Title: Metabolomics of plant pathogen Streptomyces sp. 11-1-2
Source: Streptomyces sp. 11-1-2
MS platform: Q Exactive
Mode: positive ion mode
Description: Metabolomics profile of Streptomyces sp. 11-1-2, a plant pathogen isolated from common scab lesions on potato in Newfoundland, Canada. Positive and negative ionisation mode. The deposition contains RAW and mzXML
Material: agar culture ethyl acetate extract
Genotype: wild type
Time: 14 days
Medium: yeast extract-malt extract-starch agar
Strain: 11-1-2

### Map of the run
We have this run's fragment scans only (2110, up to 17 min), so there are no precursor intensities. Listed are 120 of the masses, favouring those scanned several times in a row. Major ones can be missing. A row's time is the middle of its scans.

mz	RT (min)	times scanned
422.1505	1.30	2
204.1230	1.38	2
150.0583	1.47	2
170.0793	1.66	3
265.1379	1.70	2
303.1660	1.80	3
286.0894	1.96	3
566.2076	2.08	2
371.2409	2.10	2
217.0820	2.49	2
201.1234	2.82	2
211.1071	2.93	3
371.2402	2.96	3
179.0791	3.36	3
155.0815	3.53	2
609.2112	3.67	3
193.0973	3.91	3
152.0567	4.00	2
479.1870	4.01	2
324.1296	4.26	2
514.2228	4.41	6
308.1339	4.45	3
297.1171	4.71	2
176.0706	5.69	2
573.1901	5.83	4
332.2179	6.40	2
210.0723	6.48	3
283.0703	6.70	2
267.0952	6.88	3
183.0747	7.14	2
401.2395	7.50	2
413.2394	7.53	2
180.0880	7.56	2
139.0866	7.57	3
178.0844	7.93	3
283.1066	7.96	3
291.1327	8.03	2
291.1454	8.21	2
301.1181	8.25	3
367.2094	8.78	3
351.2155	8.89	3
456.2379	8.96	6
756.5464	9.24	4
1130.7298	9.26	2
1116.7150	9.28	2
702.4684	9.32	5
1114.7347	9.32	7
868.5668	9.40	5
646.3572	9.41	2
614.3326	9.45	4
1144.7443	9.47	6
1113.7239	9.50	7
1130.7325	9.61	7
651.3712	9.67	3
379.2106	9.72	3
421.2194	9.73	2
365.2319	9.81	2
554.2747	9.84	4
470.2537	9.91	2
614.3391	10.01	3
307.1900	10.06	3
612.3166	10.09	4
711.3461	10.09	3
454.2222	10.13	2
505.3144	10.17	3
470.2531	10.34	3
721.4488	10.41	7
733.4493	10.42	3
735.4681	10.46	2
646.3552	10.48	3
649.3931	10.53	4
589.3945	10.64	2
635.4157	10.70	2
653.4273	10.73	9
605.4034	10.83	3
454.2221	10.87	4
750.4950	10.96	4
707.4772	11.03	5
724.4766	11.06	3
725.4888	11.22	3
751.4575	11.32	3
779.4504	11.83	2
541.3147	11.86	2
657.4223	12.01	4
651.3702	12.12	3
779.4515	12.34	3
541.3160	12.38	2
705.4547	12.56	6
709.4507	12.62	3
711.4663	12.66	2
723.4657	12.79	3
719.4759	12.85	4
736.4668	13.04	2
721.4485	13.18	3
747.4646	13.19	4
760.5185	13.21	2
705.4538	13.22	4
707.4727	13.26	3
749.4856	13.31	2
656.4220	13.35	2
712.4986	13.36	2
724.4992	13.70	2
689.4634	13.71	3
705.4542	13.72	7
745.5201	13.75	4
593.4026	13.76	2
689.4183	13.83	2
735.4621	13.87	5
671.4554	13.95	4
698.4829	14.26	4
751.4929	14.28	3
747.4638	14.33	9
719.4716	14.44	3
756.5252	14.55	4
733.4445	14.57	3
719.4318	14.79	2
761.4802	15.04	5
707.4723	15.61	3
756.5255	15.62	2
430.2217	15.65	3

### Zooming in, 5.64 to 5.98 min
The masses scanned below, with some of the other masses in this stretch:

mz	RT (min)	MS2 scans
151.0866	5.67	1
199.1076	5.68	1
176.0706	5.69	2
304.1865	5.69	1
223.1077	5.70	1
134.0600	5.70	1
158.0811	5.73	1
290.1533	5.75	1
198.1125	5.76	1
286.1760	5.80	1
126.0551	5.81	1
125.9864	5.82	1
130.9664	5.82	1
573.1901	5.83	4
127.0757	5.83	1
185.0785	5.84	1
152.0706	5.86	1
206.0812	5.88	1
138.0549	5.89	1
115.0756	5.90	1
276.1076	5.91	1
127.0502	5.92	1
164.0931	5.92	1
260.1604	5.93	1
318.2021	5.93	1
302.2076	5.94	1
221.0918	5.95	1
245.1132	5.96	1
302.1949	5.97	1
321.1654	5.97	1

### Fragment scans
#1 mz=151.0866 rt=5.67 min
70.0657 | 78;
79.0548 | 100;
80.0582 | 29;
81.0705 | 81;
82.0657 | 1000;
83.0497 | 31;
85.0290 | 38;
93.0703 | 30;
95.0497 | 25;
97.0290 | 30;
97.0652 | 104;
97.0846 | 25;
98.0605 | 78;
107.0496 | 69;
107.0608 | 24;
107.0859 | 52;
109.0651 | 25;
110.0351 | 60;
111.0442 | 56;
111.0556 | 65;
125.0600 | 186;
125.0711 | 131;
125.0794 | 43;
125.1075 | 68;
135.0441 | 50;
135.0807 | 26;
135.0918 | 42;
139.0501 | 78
Best ion formula, uncertain: C8H11N2O+. Estimated probability 0.87.
Fragment ions:
  70.0657 C4H8N+ (loss of C4H3NO)
  79.0548 C6H7+ (loss of C2H4N2O)
  81.0705 C6H9+ (loss of C2H2N2O)
  82.0657 C5H8N+ (loss of C3H3NO)
  97.0652 C6H9O+ (loss of C2H2N2)
  98.0605 C5H8NO+ (loss of C3H3N)
  107.0496 C7H7O+ (loss of CH4N2)
  111.0556 C5H7N2O+ (loss of C3H4)
  125.0711 C6H9N2O+ (loss of C2H2)
Chance of each structure for C8H10N2O [M+H]+:
  1,6,7,8-tetrahydropyrido[1,2-a]pyrimidin-4-one, O=C1C=CNC2=CCCCN12, p=0.14
  not listed, p=0.86

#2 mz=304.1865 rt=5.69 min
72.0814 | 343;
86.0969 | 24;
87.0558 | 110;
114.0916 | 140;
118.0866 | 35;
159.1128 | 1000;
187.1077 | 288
Tentatively Ser-Val-Val, CC(C)C(NC(=O)C(NC(=O)C(N)CO)C(C)C)C(=O)O or a related isomer (C13H25N3O5, [M+H]+). Estimated probability 0.66.
Fragment ions:
  72.0814 C4H10N+
  87.0558 C3H7N2O+
  114.0916 C6H12NO+
  159.1128 C7H15N2O2+
  187.1077 C8H15N2O3+

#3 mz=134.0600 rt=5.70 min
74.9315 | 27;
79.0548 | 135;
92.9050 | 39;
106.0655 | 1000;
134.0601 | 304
Ion C8H8NO+, likely [M+H]+ of C8H7NO; structure open. Estimated probability 0.86.
Fragment ions:
  79.0548 C6H7+ (loss of C2HNO)
  106.0655 C7H8N+ (loss of CO)
  134.0601 precursor
Chance of each structure for C8H7NO [M+H]+:
  2-Oxindole, O=C1Cc2ccccc2N1, p=0.37
  not listed, p=0.63

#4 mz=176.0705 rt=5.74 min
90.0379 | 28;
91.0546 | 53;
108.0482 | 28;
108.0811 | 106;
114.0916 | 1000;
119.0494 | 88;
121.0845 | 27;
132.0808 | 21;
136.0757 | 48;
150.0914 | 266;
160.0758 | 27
The ion is C10H10NO2+. This scan alone may not settle the call. Some main peaks are unassigned, so the spectrum may be mixed.

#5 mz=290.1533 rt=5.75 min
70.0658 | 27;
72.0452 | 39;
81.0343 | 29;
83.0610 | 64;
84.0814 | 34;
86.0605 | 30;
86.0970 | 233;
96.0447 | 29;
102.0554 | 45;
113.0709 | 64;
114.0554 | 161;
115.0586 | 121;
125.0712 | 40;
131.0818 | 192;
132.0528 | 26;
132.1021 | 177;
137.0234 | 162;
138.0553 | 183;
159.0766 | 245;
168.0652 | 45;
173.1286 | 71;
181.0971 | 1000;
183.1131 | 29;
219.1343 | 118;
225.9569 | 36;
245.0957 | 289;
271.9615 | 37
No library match. Tentative formulas, best first: C12H24N3O3S+ 0.51. If right, neutral C12H23N3O3S, [M+H]+. If C12H24N3O3S+: fragments: 245.0957 C10H17N2O3S+, 181.0971 C9H13N2O2+, 173.1286 C8H17N2O2+, 168.0652 C8H10NO3+, 159.0766 C6H11N2O3+, 138.0553 C7H8NO2+, 137.0234 C7H5O3+, 132.1021 C6H14NO2+, 131.0818 C5H11N2O2+, 125.0712 C6H9N2O+, 115.0586 C6H11S+, 114.0554 C5H8NO2+, 113.0709 C5H9N2O+, 102.0554 C4H8NO2+, 86.0970 C5H12N+, 83.0610 C4H7N2+. Losses from the precursor: C2H7N to 245.0957.

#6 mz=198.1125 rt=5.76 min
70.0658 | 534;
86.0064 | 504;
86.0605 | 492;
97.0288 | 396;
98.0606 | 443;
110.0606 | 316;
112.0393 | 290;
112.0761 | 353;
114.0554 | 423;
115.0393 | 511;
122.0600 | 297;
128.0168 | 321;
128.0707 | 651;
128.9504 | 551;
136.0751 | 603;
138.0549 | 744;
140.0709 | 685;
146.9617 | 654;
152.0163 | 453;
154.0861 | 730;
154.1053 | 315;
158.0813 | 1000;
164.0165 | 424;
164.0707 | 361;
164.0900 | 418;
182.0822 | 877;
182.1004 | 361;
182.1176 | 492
Ion C10H16NO3+, likely [M+H]+ of C10H15NO3; structure open. Estimated probability 0.78.
Fragment ions:
  70.0658 C4H8N+
  86.0605 C4H8NO+
  97.0288 C5H5O2+
  98.0606 C5H8NO+
  110.0606 C6H8NO+ (loss of C4H8O2)
  112.0393 C5H6NO2+ (loss of C5H10O)
  112.0761 C6H10NO+ (loss of C4H6O2)
  114.0554 C5H8NO2+ (loss of C5H8O)
  115.0393 C5H7O3+ (loss of C5H9N)
  122.0600 C7H8NO+ (loss of C3H8O2)
  128.0707 C6H10NO2+ (loss of C4H6O)
  136.0751 C8H10NO+ (loss of C2H6O2)
  138.0549 C7H8NO2+ (loss of C3H8O)
  140.0709 C7H10NO2+ (loss of C3H6O)
  154.0861 C8H12NO2+ (loss of C2H4O)
  158.0813 C7H12NO3+ (loss of C3H4)
  164.0707 C9H10NO2+
  182.0822 C9H12NO3+ (loss of CH4)

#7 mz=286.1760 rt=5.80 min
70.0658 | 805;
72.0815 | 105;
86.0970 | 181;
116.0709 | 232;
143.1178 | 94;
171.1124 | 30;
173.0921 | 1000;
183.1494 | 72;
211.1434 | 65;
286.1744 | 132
Tentatively Ile-Pro-Gly, CCC(C)C(N)C(=O)N1CCCC1C(=O)NCC(=O)O or a related isomer (C13H23N3O4, [M+H]+). Estimated probability 0.51. Likely class: Carboxylic acids and derivatives.
Fragment ions:
  70.0658 C4H8N+
  72.0815 C4H10N+
  86.0970 C5H12N+
  116.0709 C5H10NO2+
  143.1178 C7H15N2O+
  173.0921 C7H13N2O3+
  183.1494 C10H19N2O+
  286.1744 precursor

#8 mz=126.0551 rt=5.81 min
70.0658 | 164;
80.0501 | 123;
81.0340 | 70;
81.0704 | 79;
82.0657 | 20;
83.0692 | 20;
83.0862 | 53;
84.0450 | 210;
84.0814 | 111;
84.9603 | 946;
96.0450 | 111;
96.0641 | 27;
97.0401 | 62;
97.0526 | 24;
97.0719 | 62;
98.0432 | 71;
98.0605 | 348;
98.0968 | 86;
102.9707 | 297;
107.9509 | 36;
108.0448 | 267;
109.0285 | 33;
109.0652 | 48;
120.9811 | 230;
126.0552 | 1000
The ion is C6H8NO2+. May be an in-source fragment.

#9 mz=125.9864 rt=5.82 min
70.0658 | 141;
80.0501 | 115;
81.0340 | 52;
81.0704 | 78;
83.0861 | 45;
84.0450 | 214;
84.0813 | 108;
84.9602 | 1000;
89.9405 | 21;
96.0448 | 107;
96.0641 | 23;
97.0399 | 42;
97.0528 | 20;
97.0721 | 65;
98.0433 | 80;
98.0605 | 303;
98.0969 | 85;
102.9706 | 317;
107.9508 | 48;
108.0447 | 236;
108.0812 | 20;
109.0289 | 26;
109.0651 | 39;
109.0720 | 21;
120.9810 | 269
Probably not a sample metabolite as such: calcium adduct ion, CaC3H4NO2+. Estimated probability 0.65.

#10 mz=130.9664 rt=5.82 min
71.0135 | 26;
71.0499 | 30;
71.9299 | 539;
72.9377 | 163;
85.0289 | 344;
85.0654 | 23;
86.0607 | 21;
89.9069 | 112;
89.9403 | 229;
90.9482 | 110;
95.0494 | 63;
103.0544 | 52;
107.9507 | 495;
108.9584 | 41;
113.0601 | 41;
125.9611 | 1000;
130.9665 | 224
Reads as inorganic or metal-containing ion. Estimated probability 0.80.

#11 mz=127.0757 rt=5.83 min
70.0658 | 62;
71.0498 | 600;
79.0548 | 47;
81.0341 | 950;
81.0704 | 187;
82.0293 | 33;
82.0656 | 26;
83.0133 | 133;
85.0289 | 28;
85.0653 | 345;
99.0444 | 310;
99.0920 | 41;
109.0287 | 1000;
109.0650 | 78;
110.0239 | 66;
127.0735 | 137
Ion C7H11O2+, likely [M+H]+ of C7H10O2; structure open. Estimated probability 0.79.
Fragment ions:
  71.0498 C4H7O+ (loss of C3H4O)
  79.0548 C6H7+ (loss of CH4O2)
  81.0341 C5H5O+ (loss of C2H6O)
  81.0704 C6H9+ (loss of CH2O2)
  83.0133 C4H3O2+ (loss of C3H8)
  85.0653 C5H9O+ (loss of C2H2O)
  99.0444 C5H7O2+ (loss of C2H4)
  109.0650 C7H9O+ (loss of H2O)
Chance of each structure for C7H10O2 [M+H]+:
  2-(Ethoxymethyl)furan, CCOCc1ccco1, p=0.34
  6-heptynoic acid, C#CCCCCC(=O)O, p=0.08
  3-propylcyclobutane-1,2-dione, CCCC1CC(=O)C1=O, p=0.03
  not listed, p=0.55

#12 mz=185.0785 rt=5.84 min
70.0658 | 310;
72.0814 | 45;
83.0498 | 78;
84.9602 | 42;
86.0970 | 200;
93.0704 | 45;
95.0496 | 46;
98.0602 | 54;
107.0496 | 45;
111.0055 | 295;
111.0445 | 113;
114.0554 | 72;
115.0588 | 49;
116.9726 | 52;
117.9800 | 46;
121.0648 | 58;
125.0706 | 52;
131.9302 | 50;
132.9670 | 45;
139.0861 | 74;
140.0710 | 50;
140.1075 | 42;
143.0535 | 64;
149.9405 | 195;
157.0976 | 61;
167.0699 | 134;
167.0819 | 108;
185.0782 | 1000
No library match. Formula: undetermined. Low-mass fragments fit 140.0710 C7H10NO2+, 114.0554 C5H8NO2+, 111.0445 C6H7O2+.

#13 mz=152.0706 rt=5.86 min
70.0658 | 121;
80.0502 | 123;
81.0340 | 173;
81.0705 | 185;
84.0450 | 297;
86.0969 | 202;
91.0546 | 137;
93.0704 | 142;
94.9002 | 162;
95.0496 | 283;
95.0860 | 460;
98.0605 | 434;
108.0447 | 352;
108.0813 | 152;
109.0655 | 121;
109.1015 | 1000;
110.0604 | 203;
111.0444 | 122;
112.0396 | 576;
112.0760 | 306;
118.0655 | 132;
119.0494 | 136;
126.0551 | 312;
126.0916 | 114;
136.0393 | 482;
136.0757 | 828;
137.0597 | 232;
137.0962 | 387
The ion is C8H10NO2+. Estimated probability 0.99.
Fragment ions:
  70.0658 C4H8N+ (loss of C4H2O2)
  80.0502 C5H6N+ (loss of C3H4O2)
  81.0340 C5H5O+ (loss of C3H5NO)
  81.0705 C6H9+ (loss of C2HNO2)
  84.0450 C4H6NO+ (loss of C4H4O)
  91.0546 C7H7+ (loss of CH3NO2)
  93.0704 C7H9+ (loss of CHNO2)
  95.0496 C6H7O+ (loss of C2H3NO)
  98.0605 C5H8NO+ (loss of C3H2O)
  108.0447 C6H6NO+ (loss of C2H4O)
  108.0813 C7H10N+ (loss of CO2)
  109.0655 C7H9O+ (loss of HNCO)
  110.0604 C6H8NO+ (loss of C2H2O)
  111.0444 C6H7O2+ (loss of C2H3N)
  112.0396 C5H6NO2+ (loss of C3H4)
  126.0551 C6H8NO2+ (loss of C2H2)
  136.0393 C7H6NO2+ (loss of CH4)

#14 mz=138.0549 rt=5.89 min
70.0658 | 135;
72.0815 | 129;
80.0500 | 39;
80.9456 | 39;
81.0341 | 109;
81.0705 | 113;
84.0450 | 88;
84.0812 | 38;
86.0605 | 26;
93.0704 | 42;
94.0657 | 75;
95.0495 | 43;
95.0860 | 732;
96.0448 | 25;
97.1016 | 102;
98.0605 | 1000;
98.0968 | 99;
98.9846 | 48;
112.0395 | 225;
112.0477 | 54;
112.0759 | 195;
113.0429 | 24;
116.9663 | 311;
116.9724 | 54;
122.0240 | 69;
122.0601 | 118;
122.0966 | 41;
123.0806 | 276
Best ion formula, uncertain: C7H8NO2+. Some main peaks are unassigned, so the spectrum may be mixed.

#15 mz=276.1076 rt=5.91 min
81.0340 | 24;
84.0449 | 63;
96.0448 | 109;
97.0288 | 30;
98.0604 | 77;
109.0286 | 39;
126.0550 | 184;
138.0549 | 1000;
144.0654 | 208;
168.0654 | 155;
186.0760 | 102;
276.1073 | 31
Likely N-Acetylmuramic Acid, CC(=O)NC1C(O)OC(CO)C(O)C1OC(C)C(=O)O or a close isomer (C11H19NO8, [M+H-H2O]+). Estimated probability 0.82. Likely class: Organooxygen compounds.
Fragment ions:
  84.0449 C4H6NO+
  96.0448 C5H6NO+
  98.0604 C5H8NO+
  126.0550 C6H8NO2+
  138.0549 C7H8NO2+
  144.0654 C6H10NO3+
  168.0654 C8H10NO3+
  186.0760 C8H12NO4+ (loss of C3H6O3)
  276.1073 precursor
Chance of each structure:
  N-Acetylmuramic Acid, CC(=O)NC1C(O)OC(CO)C(O)C1OC(C)C(=O)O as [M+H-H2O]+, p=0.39
  CC(O)=NC1C2OCC(O2)C(O)C1OC(C)C(=O)O as [M+H]+, p=0.13
  not listed, p=0.48

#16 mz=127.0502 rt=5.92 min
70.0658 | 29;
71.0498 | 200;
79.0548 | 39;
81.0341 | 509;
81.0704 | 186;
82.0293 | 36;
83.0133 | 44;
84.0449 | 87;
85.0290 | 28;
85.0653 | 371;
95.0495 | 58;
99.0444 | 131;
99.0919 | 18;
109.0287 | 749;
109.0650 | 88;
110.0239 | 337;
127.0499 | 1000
The ion is C5H7N2O2+.

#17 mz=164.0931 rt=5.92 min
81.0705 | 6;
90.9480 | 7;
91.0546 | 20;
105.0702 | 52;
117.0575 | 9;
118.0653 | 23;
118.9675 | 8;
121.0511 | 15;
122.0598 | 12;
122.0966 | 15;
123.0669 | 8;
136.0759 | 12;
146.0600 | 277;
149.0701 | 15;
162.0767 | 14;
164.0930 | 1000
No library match. Formula: undetermined. Low-mass fragments fit 122.0966 C8H12N+, 121.0511 C5H5N4+, 118.0653 C8H8N+, 105.0702 C8H9+, 91.0546 C7H7+.

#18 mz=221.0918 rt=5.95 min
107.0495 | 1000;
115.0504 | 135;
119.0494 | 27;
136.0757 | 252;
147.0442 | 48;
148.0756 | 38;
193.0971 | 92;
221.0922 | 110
Likely O=C1CNC(=O)C(Cc2ccc(O)cc2)N1 or a close isomer (C11H12N2O3, [M+H]+). Estimated probability 0.72. Likely class: Carboxylic acids and derivatives.
Fragment ions:
  107.0495 C7H7O+
  115.0504 C4H7N2O2+
  136.0757 C8H10NO+ (loss of C3H3NO2)
  147.0442 C9H7O2+ (loss of C2H6N2O)
  193.0971 C10H13N2O2+ (loss of CO)
  221.0922 precursor

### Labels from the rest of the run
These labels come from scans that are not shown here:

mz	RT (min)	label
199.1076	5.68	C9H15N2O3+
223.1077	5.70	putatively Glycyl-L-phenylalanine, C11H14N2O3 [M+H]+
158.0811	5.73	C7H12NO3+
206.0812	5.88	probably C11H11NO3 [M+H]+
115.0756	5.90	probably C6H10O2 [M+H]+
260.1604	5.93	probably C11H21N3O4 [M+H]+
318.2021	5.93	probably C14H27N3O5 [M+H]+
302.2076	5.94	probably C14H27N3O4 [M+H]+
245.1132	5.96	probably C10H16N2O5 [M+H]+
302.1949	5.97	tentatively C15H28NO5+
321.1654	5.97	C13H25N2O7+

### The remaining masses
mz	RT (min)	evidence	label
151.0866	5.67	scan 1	tentatively C8H11N2O+
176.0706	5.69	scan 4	probably C10H10NO2+ (the spectrum may be mixed)
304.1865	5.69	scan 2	tentatively Ser-Val-Val or an isomer, C13H25N3O5 [M+H]+
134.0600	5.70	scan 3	probably C8H7NO [M+H]+
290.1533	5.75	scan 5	unknown
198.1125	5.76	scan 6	probably C10H15NO3 [M+H]+
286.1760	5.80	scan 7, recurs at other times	tentatively Ile-Pro-Gly or an isomer, C13H23N3O4 [M+H]+ (perhaps background, or a peak's tail)
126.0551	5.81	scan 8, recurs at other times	probably C6H8NO2+ (perhaps background, or a peak's tail)
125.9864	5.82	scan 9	probably a calcium adduct ion
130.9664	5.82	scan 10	probably an inorganic or metal-containing ion
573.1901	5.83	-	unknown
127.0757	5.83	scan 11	probably C7H10O2 [M+H]+
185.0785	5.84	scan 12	unknown
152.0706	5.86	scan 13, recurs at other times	C8H10NO2+ (perhaps background, or a peak's tail)
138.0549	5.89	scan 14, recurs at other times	tentatively C7H8NO2+ (the spectrum may be mixed) (perhaps background, or a peak's tail)
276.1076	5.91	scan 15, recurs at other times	likely N-Acetylmuramic Acid or an isomer, C11H19NO8 [M+H-H2O]+ (perhaps background, or a peak's tail)
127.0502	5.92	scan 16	probably C5H7N2O2+
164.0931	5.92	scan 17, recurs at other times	unknown (perhaps background, or a peak's tail)
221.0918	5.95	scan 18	likely O=C1CNC(=O)C(Cc2ccc(O)cc2)N1 or an isomer, C11H12N2O3 [M+H]+